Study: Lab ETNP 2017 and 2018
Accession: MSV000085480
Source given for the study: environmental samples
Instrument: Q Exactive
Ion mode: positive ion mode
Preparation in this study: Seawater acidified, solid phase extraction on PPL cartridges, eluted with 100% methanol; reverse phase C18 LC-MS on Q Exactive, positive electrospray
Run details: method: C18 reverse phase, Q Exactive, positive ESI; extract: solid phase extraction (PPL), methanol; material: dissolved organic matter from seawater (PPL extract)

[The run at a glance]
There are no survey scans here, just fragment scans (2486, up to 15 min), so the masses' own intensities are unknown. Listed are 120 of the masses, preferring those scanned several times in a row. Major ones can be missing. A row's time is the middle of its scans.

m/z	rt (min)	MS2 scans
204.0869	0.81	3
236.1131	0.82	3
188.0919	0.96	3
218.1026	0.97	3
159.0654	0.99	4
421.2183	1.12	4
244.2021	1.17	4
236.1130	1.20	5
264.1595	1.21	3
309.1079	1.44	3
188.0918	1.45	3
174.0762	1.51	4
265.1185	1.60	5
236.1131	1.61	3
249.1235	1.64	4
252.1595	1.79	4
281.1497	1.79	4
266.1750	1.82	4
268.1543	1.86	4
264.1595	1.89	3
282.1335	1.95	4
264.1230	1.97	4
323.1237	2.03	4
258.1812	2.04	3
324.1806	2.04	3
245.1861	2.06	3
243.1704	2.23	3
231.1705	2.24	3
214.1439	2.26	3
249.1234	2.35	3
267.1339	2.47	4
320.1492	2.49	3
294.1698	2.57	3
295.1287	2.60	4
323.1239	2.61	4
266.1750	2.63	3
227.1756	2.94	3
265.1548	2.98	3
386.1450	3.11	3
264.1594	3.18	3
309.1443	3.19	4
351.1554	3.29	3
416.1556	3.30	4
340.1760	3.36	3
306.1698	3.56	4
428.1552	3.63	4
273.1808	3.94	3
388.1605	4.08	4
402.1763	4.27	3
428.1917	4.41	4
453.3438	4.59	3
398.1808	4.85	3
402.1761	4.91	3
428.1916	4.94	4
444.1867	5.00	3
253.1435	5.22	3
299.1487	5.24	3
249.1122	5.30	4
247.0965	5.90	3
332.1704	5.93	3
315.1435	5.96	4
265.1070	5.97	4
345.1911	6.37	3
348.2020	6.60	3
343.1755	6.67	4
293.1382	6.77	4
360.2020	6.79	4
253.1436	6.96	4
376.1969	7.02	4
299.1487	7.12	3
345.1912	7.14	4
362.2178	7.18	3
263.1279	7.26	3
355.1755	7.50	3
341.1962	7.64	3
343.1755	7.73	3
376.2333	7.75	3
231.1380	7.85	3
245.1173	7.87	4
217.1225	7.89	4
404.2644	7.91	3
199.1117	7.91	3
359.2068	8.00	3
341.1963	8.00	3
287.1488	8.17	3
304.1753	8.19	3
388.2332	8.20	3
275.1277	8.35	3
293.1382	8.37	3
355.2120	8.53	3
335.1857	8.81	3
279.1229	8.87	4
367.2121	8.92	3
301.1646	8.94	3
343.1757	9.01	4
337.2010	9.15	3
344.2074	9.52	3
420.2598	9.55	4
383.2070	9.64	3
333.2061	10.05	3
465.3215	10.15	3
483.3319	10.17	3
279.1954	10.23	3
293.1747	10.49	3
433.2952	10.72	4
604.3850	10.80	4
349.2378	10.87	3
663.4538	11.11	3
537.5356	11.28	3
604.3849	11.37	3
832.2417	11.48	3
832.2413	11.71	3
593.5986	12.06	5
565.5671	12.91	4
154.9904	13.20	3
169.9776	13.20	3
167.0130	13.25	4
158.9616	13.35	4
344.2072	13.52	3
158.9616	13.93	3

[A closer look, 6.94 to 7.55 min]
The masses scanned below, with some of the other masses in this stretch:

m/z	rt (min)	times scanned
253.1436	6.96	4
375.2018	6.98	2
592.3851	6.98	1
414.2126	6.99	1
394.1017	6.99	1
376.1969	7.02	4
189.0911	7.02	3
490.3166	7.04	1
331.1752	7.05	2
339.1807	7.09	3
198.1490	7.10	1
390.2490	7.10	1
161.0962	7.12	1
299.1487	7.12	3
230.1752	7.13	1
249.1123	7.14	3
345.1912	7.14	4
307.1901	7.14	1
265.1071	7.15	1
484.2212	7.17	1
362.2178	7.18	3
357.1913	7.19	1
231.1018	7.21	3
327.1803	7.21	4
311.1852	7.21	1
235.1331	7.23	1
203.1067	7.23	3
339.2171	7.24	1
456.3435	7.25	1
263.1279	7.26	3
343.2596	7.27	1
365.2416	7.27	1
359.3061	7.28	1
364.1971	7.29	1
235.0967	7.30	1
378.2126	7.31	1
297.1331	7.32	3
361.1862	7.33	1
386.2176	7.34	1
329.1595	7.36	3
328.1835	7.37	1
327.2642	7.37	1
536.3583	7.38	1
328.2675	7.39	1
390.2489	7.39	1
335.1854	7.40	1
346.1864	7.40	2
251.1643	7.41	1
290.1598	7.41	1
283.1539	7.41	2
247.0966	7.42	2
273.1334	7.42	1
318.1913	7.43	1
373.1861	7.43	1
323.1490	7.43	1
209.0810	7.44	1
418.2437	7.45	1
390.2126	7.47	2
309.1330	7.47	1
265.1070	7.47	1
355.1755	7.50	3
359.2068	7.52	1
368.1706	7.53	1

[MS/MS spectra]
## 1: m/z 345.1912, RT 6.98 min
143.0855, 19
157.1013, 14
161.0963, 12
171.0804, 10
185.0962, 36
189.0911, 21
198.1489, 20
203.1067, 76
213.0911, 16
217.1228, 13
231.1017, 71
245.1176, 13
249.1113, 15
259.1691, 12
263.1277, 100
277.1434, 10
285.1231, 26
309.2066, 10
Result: Ion C17H29O7+, likely [M+H]+ of C17H28O7; structure open. Estimated probability 0.86.
Assigned peaks: 277.1434: C16H21O4+; 263.1277: C15H19O4+; 249.1113: C14H17O4+; 245.1176: C15H17O3+; 231.1017: C14H15O3+; 217.1228: C14H17O2+; 213.0911: C14H13O2+; 189.0911: C12H13O2+; 185.0962: C13H13O+; 171.0804: C12H11O+; 161.0963: C11H13O+; 157.1013: C12H13+; 143.0855: C11H11+

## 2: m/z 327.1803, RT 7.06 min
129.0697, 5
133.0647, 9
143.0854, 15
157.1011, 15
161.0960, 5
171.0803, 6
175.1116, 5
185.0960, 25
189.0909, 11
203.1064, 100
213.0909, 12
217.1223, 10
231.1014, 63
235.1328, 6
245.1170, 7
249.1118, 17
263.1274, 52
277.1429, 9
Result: Ion C17H27O6+, likely [M+H]+ of C17H26O6; structure open. Estimated probability 0.98.
Assigned peaks: 277.1429: C16H21O4+; 263.1274: C15H19O4+; 249.1118: C14H17O4+; 245.1170: C15H17O3+; 235.1328: C14H19O3+ loss of C3H8O3; 231.1014: C14H15O3+; 217.1223: C14H17O2+; 213.0909: C14H13O2+; 175.1116: C12H15O+ loss of C5H12O5; 171.0803: C12H11O+; 161.0960: C11H13O+ loss of C6H14O5; 157.1011: C12H13+; 143.0854: C11H11+; 133.0647: C9H9O+ loss of C8H18O5; 129.0697: C10H9+

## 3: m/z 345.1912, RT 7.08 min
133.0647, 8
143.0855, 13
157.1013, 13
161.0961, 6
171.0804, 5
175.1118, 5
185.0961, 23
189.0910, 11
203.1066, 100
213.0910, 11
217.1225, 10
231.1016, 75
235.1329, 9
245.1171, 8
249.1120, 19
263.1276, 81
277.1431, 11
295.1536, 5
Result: Ion C17H29O7+, likely [M+H]+ of C17H28O7; structure open. Estimated probability 0.88.
Assigned peaks: 295.1536: C16H23O5+; 277.1431: C16H21O4+; 263.1276: C15H19O4+; 249.1120: C14H17O4+; 245.1171: C15H17O3+; 235.1329: C14H19O3+; 231.1016: C14H15O3+; 217.1225: C14H17O2+; 213.0910: C14H13O2+; 189.0910: C12H13O2+; 185.0961: C13H13O+; 175.1118: C12H15O+; 171.0804: C12H11O+; 161.0961: C11H13O+; 157.1013: C12H13+; 143.0855: C11H11+; 133.0647: C9H9O+

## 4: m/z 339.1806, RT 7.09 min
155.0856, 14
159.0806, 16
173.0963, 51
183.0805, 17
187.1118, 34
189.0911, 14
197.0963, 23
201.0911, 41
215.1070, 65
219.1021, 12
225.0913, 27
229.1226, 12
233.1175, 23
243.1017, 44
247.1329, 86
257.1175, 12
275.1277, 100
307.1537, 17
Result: Ion C18H27O6+, likely [M+H]+ of C18H26O6; structure open. Estimated probability 0.91.
Assigned peaks: 307.1537: C17H23O5+ loss of CH4O; 275.1277: C16H19O4+; 257.1175: C16H17O3+; 247.1329: C15H19O3+ loss of C3H8O3; 243.1017: C15H15O3+; 233.1175: C14H17O3+ loss of C4H10O3; 229.1226: C15H17O2+; 225.0913: C15H13O2+; 219.1021: C13H15O3+ loss of C5H12O3; 189.0911: C12H13O2+ loss of C6H14O4; 187.1118: C13H15O+ loss of C5H12O5; 183.0805: C13H11O+; 173.0963: C12H13O+ loss of C6H14O5; 159.0806: C11H11O+ loss of C7H16O5; 155.0856: C12H11+

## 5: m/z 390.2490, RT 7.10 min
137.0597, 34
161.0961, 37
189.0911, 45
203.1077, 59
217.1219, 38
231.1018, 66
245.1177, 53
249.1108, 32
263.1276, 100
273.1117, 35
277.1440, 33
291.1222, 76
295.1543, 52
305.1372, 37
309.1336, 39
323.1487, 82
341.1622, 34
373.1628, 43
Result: No formula scored well. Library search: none.

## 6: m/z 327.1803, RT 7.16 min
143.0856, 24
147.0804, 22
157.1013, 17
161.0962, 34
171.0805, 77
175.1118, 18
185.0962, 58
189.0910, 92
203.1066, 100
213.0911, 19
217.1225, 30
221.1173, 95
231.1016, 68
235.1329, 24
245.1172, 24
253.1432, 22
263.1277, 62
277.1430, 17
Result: Ion C17H27O6+, likely [M+H]+ of C17H26O6; structure open. Estimated probability 0.97.
Assigned peaks: 277.1430: C16H21O4+; 263.1277: C15H19O4+; 253.1432: C14H21O4+ loss of C3H6O2; 245.1172: C15H17O3+; 235.1329: C14H19O3+ loss of C3H8O3; 231.1016: C14H15O3+; 221.1173: C13H17O3+ loss of C4H10O3; 217.1225: C14H17O2+; 213.0911: C14H13O2+; 175.1118: C12H15O+ loss of C5H12O5; 171.0805: C12H11O+; 161.0962: C11H13O+ loss of C6H14O5; 157.1013: C12H13+; 147.0804: C10H11O+ loss of C7H16O5; 143.0856: C11H11+

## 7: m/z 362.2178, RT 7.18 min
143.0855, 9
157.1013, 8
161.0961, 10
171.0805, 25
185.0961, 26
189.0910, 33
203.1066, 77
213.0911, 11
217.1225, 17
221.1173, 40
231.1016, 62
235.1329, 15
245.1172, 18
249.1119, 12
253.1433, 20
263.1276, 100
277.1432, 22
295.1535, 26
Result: This mass peaks at the same time as that of scan 1, and the two masses fit one molecule, C17H28O7, as [M+H]+ there and [M+NH4]+ here. So this ion is probably C17H32NO7+.
Assigned peaks: 295.1535: C16H23O5+; 277.1432: C16H21O4+; 263.1276: C15H19O4+; 253.1433: C14H21O4+; 249.1119: C14H17O4+; 245.1172: C15H17O3+; 235.1329: C14H19O3+; 231.1016: C14H15O3+; 217.1225: C14H17O2+; 189.0910: C12H13O2+; 185.0961: C13H13O+; 171.0805: C12H11O+; 161.0961: C11H13O+; 157.1013: C12H13+; 143.0855: C11H11+

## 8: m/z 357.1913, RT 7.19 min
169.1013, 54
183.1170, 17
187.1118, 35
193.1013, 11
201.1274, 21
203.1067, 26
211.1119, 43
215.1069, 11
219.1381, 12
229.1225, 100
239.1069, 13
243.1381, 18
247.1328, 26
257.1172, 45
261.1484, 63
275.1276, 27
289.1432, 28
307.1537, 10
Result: Ion C18H29O7+, likely [M+H]+ of C18H28O7; structure open. Estimated probability 0.99.
Assigned peaks: 307.1537: C17H23O5+; 289.1432: C17H21O4+; 275.1276: C16H19O4+; 261.1484: C16H21O3+; 257.1172: C16H17O3+; 247.1328: C15H19O3+; 243.1381: C16H19O2+; 239.1069: C16H15O2+; 229.1225: C15H17O2+; 219.1381: C14H19O2+ loss of C4H10O5; 211.1119: C15H15O+; 193.1013: C15H13+; 187.1118: C13H15O+; 183.1170: C14H15+; 169.1013: C13H13+

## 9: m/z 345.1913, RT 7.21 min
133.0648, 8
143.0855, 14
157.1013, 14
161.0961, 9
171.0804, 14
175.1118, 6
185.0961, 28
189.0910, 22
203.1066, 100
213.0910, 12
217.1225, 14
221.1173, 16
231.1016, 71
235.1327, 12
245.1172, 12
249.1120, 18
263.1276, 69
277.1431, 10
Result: Ion C17H29O7+, likely [M+H]+ of C17H28O7; structure open. Estimated probability 0.88.
Assigned peaks: 277.1431: C16H21O4+; 263.1276: C15H19O4+; 249.1120: C14H17O4+; 245.1172: C15H17O3+; 235.1327: C14H19O3+; 231.1016: C14H15O3+; 217.1225: C14H17O2+; 213.0910: C14H13O2+; 189.0910: C12H13O2+; 185.0961: C13H13O+; 175.1118: C12H15O+; 171.0804: C12H11O+; 161.0961: C11H13O+; 157.1013: C12H13+; 143.0855: C11H11+; 133.0648: C9H9O+

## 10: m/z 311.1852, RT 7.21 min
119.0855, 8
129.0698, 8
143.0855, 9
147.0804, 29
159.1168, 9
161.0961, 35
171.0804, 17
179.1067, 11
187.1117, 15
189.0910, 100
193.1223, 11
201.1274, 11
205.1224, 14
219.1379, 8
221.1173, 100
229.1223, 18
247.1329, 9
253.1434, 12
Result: Tentative composition C17H27O5+. Estimated probability 0.52.
Assigned peaks: 253.1434: C14H21O4+ loss of C3H6O; 247.1329: C15H19O3+; 229.1223: C15H17O2+; 221.1173: C13H17O3+ loss of C4H10O2; 219.1379: C14H19O2+ loss of C3H8O3; 205.1224: C13H17O2+ loss of C4H10O3; 201.1274: C14H17O+; 193.1223: C12H17O2+ loss of C5H10O3; 179.1067: C11H15O2+ loss of C6H12O3; 171.0804: C12H11O+; 161.0961: C11H13O+ loss of C6H14O4; 159.1168: C12H15+ loss of C5H12O5; 147.0804: C10H11O+ loss of C7H16O4; 143.0855: C11H11+; 129.0698: C10H9+; 119.0855: C9H11+ loss of C8H16O5

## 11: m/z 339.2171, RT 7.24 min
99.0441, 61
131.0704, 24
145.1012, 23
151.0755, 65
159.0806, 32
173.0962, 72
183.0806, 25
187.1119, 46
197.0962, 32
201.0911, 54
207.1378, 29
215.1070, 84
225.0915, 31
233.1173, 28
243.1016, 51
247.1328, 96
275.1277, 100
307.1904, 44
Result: Tentative composition C19H31O5+. Much of the strong signal is not assigned to this ion.

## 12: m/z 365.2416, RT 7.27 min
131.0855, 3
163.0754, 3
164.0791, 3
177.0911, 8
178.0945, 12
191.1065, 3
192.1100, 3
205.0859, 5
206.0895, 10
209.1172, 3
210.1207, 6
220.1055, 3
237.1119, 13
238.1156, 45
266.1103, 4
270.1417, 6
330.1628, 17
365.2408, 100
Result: The ion is C18H34N2NaO4+. Another ion of the same compound would help confirm this.

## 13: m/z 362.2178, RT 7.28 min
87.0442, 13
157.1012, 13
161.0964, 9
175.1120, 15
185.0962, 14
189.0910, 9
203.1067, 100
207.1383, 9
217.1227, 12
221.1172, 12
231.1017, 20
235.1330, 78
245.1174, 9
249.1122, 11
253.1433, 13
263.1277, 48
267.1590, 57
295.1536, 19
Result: This mass peaks at the same time as that of scan 1, and together they fit one molecule, C17H28O7, as [M+H]+ there and [M+NH4]+ here. That would make the ion C17H32NO7+.
Assigned peaks: 295.1536: C16H23O5+; 267.1590: C15H23O4+; 263.1277: C15H19O4+; 253.1433: C14H21O4+; 249.1122: C14H17O4+; 245.1174: C15H17O3+; 235.1330: C14H19O3+; 231.1017: C14H15O3+; 217.1227: C14H17O2+; 189.0910: C12H13O2+; 185.0962: C13H13O+; 175.1120: C12H15O+; 161.0964: C11H13O+; 157.1012: C12H13+; 87.0442: C4H7O2+

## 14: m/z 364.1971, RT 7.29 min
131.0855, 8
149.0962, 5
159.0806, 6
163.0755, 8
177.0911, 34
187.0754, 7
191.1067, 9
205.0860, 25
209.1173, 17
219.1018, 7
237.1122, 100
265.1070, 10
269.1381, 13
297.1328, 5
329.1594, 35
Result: Tentative composition C16H30NO8+. Estimated probability 0.59.
Assigned peaks: 329.1594: C16H25O7+ loss of H2O + NH3; 297.1328: C15H21O6+; 269.1381: C14H21O5+; 265.1070: C14H17O5+; 237.1122: C13H17O4+; 219.1018: C13H15O3+; 191.1067: C12H15O2+; 187.0754: C12H11O2+; 177.0911: C11H13O2+; 163.0755: C10H11O2+; 159.0806: C11H11O+; 149.0962: C10H13O+; 131.0855: C10H11+

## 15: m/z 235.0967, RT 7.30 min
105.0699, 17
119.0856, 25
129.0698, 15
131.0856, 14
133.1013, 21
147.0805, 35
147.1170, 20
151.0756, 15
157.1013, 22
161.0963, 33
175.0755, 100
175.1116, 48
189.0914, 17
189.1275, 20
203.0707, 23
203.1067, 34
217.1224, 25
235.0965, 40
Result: The ion is C13H15O4+. Estimated probability 1.00.
Assigned peaks: 235.0965: precursor; 203.0707: C12H11O3+ loss of CH4O; 189.0914: C12H13O2+ loss of CH2O2; 175.0755: C11H11O2+ loss of C2H4O2; 161.0963: C11H13O+ loss of C2H2O3; 157.1013: C12H13+ loss of CH2O4; 151.0756: C9H11O2+ loss of C4H4O2; 147.1170: C11H15+ loss of C2O4; 147.0805: C10H11O+ loss of C3H4O3; 133.1013: C10H13+ loss of C3H2O4; 131.0856: C10H11+ loss of C3H4O4; 129.0698: C10H9+ loss of C3H6O4; 119.0856: C9H11+ loss of C4H4O4; 105.0699: C8H9+ loss of C5H6O4

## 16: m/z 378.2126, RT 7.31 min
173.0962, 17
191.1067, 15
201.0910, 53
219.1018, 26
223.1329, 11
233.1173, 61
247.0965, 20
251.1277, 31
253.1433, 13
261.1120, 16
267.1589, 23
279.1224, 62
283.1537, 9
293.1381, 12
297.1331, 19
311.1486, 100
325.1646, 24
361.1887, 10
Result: Ion C17H32NO8+, likely [M+NH4]+ of C17H28O8; structure open. Estimated probability 0.99.
Assigned peaks: 325.1646: C17H25O6+ loss of 2 H2O + NH3; 311.1486: C16H23O6+; 297.1331: C15H21O6+; 293.1381: C16H21O5+; 283.1537: C15H23O5+; 279.1224: C15H19O5+; 267.1589: C15H23O4+; 261.1120: C15H17O4+; 253.1433: C14H21O4+; 251.1277: C14H19O4+; 247.0965: C14H15O4+; 233.1173: C14H17O3+; 201.0910: C13H13O2+; 191.1067: C12H15O2+; 173.0962: C12H13O+

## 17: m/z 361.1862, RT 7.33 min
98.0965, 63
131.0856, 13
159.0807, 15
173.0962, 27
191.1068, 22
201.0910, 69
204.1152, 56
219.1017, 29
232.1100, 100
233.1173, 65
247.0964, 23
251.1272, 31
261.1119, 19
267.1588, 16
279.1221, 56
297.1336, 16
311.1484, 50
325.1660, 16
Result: Appears at about the same time as scan 16, and together they fit one molecule, C17H28O8, as [M+NH4]+ there and [M+H]+ here. The ion is then C17H29O8+.
Assigned peaks: 311.1484: C16H23O6+; 297.1336: C15H21O6+; 279.1221: C15H19O5+; 267.1588: C15H23O4+ loss of C2H6O4; 261.1119: C15H17O4+; 251.1272: C14H19O4+; 247.0964: C14H15O4+; 233.1173: C14H17O3+; 232.1100: C14H16O3+•; 191.1068: C12H15O2+; 173.0962: C12H13O+; 159.0807: C11H11O+; 131.0856: C10H11+

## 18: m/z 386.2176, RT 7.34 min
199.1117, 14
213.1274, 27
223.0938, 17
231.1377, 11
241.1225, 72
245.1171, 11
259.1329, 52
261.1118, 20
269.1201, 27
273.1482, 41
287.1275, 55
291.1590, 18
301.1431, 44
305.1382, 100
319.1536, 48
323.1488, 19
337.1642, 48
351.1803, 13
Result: Ion C19H32NO7+, likely [M+NH4]+ of C19H28O7; structure open. Estimated probability 1.00.
Assigned peaks: 351.1803: C19H27O6+ loss of H2O + NH3; 337.1642: C18H25O6+; 323.1488: C17H23O6+; 319.1536: C18H23O5+; 305.1382: C17H21O5+; 301.1431: C18H21O4+; 291.1590: C17H23O4+; 287.1275: C17H19O4+; 273.1482: C17H21O3+; 259.1329: C16H19O3+; 241.1225: C16H17O2+; 199.1117: C14H15O+

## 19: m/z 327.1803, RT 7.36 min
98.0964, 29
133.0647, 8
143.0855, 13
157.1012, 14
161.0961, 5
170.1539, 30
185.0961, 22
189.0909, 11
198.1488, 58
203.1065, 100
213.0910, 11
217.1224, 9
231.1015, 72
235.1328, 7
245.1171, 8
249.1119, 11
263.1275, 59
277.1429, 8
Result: Tentative composition C17H27O6+. Much of the strong signal is not assigned to this ion.

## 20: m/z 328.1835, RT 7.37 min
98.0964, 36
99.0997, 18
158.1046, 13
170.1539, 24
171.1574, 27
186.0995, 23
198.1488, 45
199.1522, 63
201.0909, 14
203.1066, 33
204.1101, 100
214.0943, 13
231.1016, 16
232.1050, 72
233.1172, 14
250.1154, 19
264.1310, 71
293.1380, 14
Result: Low-mass fragments fit 170.1539 C10H20NO+, 98.0964 C6H12N+. No formula scored well. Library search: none.

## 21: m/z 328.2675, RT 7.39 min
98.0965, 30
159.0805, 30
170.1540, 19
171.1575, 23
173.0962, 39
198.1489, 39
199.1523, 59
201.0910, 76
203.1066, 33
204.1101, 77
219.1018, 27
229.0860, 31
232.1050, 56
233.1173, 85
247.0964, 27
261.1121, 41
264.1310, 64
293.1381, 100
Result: Low-mass fragments fit 170.1540 C10H20NO+, 98.0965 C6H12N+. No formula scored well. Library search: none.

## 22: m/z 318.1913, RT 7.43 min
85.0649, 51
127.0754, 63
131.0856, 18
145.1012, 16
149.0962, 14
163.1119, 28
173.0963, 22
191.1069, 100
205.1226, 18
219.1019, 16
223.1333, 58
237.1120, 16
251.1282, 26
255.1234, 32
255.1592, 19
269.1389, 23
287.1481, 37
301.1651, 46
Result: Ion C15H28NO6+, likely [M+NH4]+ of C15H24O6; structure open. Estimated probability 0.99.
Assigned peaks: 301.1651: C15H25O6+ loss of NH3; 287.1481: C14H23O6+ loss of CH5N; 269.1389: C14H21O5+; 255.1592: C14H23O4+ loss of CH5NO2; 255.1234: C13H19O5+; 251.1282: C14H19O4+; 237.1120: C13H17O4+; 223.1333: C13H19O3+; 219.1019: C13H15O3+; 205.1226: C13H17O2+; 191.1069: C12H15O2+; 173.0963: C12H13O+; 163.1119: C11H15O+; 149.0962: C10H13O+; 131.0856: C10H11+; 127.0754: C7H11O2+ loss of C8H17NO4; 85.0649: C5H9O+

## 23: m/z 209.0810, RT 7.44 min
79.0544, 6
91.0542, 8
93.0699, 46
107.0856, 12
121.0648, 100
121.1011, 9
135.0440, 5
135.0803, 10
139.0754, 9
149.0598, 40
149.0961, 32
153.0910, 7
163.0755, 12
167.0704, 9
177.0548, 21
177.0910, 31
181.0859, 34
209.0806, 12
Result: The ion is C11H13O4+. Estimated probability 1.00.
Assigned peaks: 209.0806: precursor; 181.0859: C10H13O3+ loss of CO; 177.0548: C10H9O3+ loss of CH4O; 167.0704: C9H11O3+ loss of C2H2O; 163.0755: C10H11O2+ loss of CH2O2; 153.0910: C9H13O2+ loss of C2O2; 149.0598: C9H9O2+ loss of C2H4O2; 139.0754: C8H11O2+ loss of C3H2O2; 135.0803: C9H11O+ loss of C2H2O3; 135.0440: C8H7O2+ loss of C3H6O2; 121.1011: C9H13+ loss of C2O4; 121.0648: C8H9O+ loss of C3H4O3; 107.0856: C8H11+ loss of C3H2O4; 93.0699: C7H9+ loss of C4H4O4; 91.0542: C7H7+ loss of C4H6O4; 79.0544: C6H7+ loss of C5H6O4

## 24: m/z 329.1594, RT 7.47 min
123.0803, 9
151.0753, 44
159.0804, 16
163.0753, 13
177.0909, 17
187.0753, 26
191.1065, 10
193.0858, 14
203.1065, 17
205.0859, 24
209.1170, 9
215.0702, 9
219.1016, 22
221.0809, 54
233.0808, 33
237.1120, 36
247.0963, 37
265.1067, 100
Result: Ion C16H25O7+, likely [M+H]+ of C16H24O7; structure open. Estimated probability 0.99.
Assigned peaks: 265.1067: C14H17O5+; 247.0963: C14H15O4+; 237.1120: C13H17O4+ loss of C3H8O3; 233.0808: C13H13O4+; 219.1016: C13H15O3+; 215.0702: C13H11O3+; 209.1170: C12H17O3+ loss of C4H8O4; 203.1065: C13H15O2+; 193.0858: C11H13O3+ loss of C5H12O4; 191.1065: C12H15O2+ loss of C4H10O5; 177.0909: C11H13O2+ loss of C5H12O5; 163.0753: C10H11O2+ loss of C6H14O5; 159.0804: C11H11O+; 151.0753: C9H11O2+ loss of C7H14O5; 123.0803: C8H11O+

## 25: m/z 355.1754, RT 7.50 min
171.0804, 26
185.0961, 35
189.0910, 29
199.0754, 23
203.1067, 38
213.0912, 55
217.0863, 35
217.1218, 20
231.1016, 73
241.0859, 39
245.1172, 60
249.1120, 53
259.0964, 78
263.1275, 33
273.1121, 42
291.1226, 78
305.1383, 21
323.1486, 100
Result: Ion C18H27O7+, likely [M+H]+ of C18H26O7; structure open. Estimated probability 0.94.
Assigned peaks: 323.1486: C17H23O6+ loss of CH4O; 305.1383: C17H21O5+; 291.1226: C16H19O5+; 273.1121: C16H17O4+; 263.1275: C15H19O4+ loss of C3H8O3; 259.0964: C15H15O4+; 249.1120: C14H17O4+ loss of C4H10O3; 245.1172: C15H17O3+; 241.0859: C15H13O3+; 217.1218: C14H17O2+ loss of C4H10O5; 203.1067: C13H15O2+ loss of C5H12O5; 189.0910: C12H13O2+ loss of C6H14O5; 185.0961: C13H13O+; 171.0804: C12H11O+

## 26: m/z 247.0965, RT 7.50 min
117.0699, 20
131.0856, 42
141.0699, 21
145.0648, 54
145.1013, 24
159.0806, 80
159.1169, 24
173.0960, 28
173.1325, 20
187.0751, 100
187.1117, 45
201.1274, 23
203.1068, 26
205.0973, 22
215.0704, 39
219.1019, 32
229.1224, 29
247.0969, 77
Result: The ion is C14H15O4+. Estimated probability 1.00.
Assigned peaks: 247.0969: precursor; 219.1019: C13H15O3+ loss of CO; 215.0704: C13H11O3+ loss of CH4O; 203.1068: C13H15O2+ loss of CO2; 187.0751: C12H11O2+ loss of C2H4O2; 173.0960: C12H13O+ loss of C2H2O3; 159.1169: C12H15+ loss of C2O4; 159.0806: C11H11O+ loss of C3H4O3; 145.0648: C10H9O+ loss of C4H6O3; 141.0699: C11H9+ loss of C3H6O4; 131.0856: C10H11+ loss of C4H4O4; 117.0699: C9H9+ loss of C5H6O4

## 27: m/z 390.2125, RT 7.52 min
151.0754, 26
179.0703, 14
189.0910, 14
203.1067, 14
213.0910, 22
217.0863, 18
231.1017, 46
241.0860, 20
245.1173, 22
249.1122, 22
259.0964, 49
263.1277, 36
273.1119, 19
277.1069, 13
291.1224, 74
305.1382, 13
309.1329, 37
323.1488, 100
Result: Ion C18H32NO8+, likely [M+NH4]+ of C18H28O8; structure open. Estimated probability 0.92.
Assigned peaks: 323.1488: C17H23O6+; 309.1329: C16H21O6+; 305.1382: C17H21O5+; 291.1224: C16H19O5+; 277.1069: C15H17O5+; 273.1119: C16H17O4+; 263.1277: C15H19O4+; 259.0964: C15H15O4+; 245.1173: C15H17O3+; 213.0910: C14H13O2+; 203.1067: C13H15O2+; 189.0910: C12H13O2+; 179.0703: C10H11O3+; 151.0754: C9H11O2+

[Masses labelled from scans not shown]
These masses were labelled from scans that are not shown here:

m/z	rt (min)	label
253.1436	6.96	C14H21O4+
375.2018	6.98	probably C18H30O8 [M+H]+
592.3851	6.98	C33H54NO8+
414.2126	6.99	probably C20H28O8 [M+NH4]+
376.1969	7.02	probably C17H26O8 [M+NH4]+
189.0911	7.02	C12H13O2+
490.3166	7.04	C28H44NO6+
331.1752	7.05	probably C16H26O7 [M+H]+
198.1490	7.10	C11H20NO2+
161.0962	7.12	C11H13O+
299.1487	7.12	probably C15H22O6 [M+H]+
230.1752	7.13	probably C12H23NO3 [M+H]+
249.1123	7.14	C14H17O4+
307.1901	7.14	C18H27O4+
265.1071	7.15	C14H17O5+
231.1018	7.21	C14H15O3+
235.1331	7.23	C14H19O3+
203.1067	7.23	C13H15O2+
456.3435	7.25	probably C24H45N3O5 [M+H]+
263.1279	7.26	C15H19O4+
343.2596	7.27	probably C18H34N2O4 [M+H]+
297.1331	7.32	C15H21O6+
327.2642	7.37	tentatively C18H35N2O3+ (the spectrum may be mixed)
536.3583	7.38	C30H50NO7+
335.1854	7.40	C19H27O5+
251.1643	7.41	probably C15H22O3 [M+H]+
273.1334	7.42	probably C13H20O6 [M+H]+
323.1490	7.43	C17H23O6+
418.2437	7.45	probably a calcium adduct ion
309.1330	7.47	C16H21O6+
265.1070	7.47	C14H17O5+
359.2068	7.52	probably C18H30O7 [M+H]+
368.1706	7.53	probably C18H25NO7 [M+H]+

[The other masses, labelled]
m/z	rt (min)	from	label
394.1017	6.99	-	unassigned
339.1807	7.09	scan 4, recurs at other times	probably C18H26O6 [M+H]+ (perhaps background, or a peak's tail)
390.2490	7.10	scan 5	unassigned
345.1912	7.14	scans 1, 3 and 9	probably C17H28O7 [M+H]+
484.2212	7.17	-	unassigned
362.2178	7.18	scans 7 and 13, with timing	probably [M+NH4]+ of the molecule that gives 345.1912 (C17H28O7)
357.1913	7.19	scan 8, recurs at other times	probably C18H28O7 [M+H]+ (perhaps background, or a peak's tail)
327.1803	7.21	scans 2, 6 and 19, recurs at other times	probably C17H26O6 [M+H]+ (perhaps background, or a peak's tail)
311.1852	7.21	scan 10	tentatively C17H27O5+
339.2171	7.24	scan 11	tentatively C19H31O5+ (the spectrum may be mixed)
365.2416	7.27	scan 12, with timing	probably [M+Na]+ of the molecule that gives 343.2596 (C18H34N2O4)
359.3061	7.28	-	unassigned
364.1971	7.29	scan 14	tentatively C16H30NO8+
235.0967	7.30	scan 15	C13H15O4+
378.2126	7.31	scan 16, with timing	probably [M+NH4]+ of the molecule that gives 361.1862 (C17H28O8)
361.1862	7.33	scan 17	probably C17H28O8 [M+H]+
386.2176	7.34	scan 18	probably C19H28O7 [M+NH4]+
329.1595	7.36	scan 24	probably C16H24O7 [M+H]+
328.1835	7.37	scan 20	unassigned
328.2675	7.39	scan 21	unassigned
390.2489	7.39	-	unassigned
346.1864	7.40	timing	probably [M+NH4]+ of the molecule that gives 329.1595 (C16H24O7)
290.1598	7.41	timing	probably [M+NH4]+ of the molecule that gives 273.1334 (C13H20O6)
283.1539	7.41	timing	probably [M+H-H2O]+ of the molecule that gives 318.1913 (C15H24O6)
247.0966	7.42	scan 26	C14H15O4+
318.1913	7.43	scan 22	probably C15H24O6 [M+NH4]+
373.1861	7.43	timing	probably [M+H]+ of the molecule that gives 390.2126 (C18H28O8)
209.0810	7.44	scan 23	C11H13O4+
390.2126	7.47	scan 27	probably C18H28O8 [M+NH4]+
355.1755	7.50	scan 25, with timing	probably [M+H-H2O]+ of the molecule that gives 390.2126 (C18H28O8)

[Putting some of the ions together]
- At 7.14 min, 2 masses probably come from one molecule, C17H28O7: 345.1912 [M+H]+ and 362.2178 [M+NH4]+.
- At 7.27 min, 2 masses probably come from one molecule, C18H34N2O4: 343.2596 [M+H]+ and 365.2416 [M+Na]+.
- At 7.33 min, 2 masses probably come from one molecule, C17H28O8: 361.1862 [M+H]+ and 378.2126 [M+NH4]+.
- At 7.36 min, 2 masses probably come from one molecule, C16H24O7: 329.1595 [M+H]+ and 346.1864 [M+NH4]+.
- At 7.42 min, 2 masses probably come from one molecule, C13H20O6: 273.1334 [M+H]+ and 290.1598 [M+NH4]+.
- At 7.43 min, 2 masses probably come from one molecule, C15H24O6: 318.1913 [M+NH4]+ and 283.1539 [M+H-H2O]+.
- At 7.47 min, 3 masses probably come from one molecule, C18H28O8: 390.2126 [M+NH4]+, 373.1861 [M+H]+ and 355.1755 [M+H-H2O]+.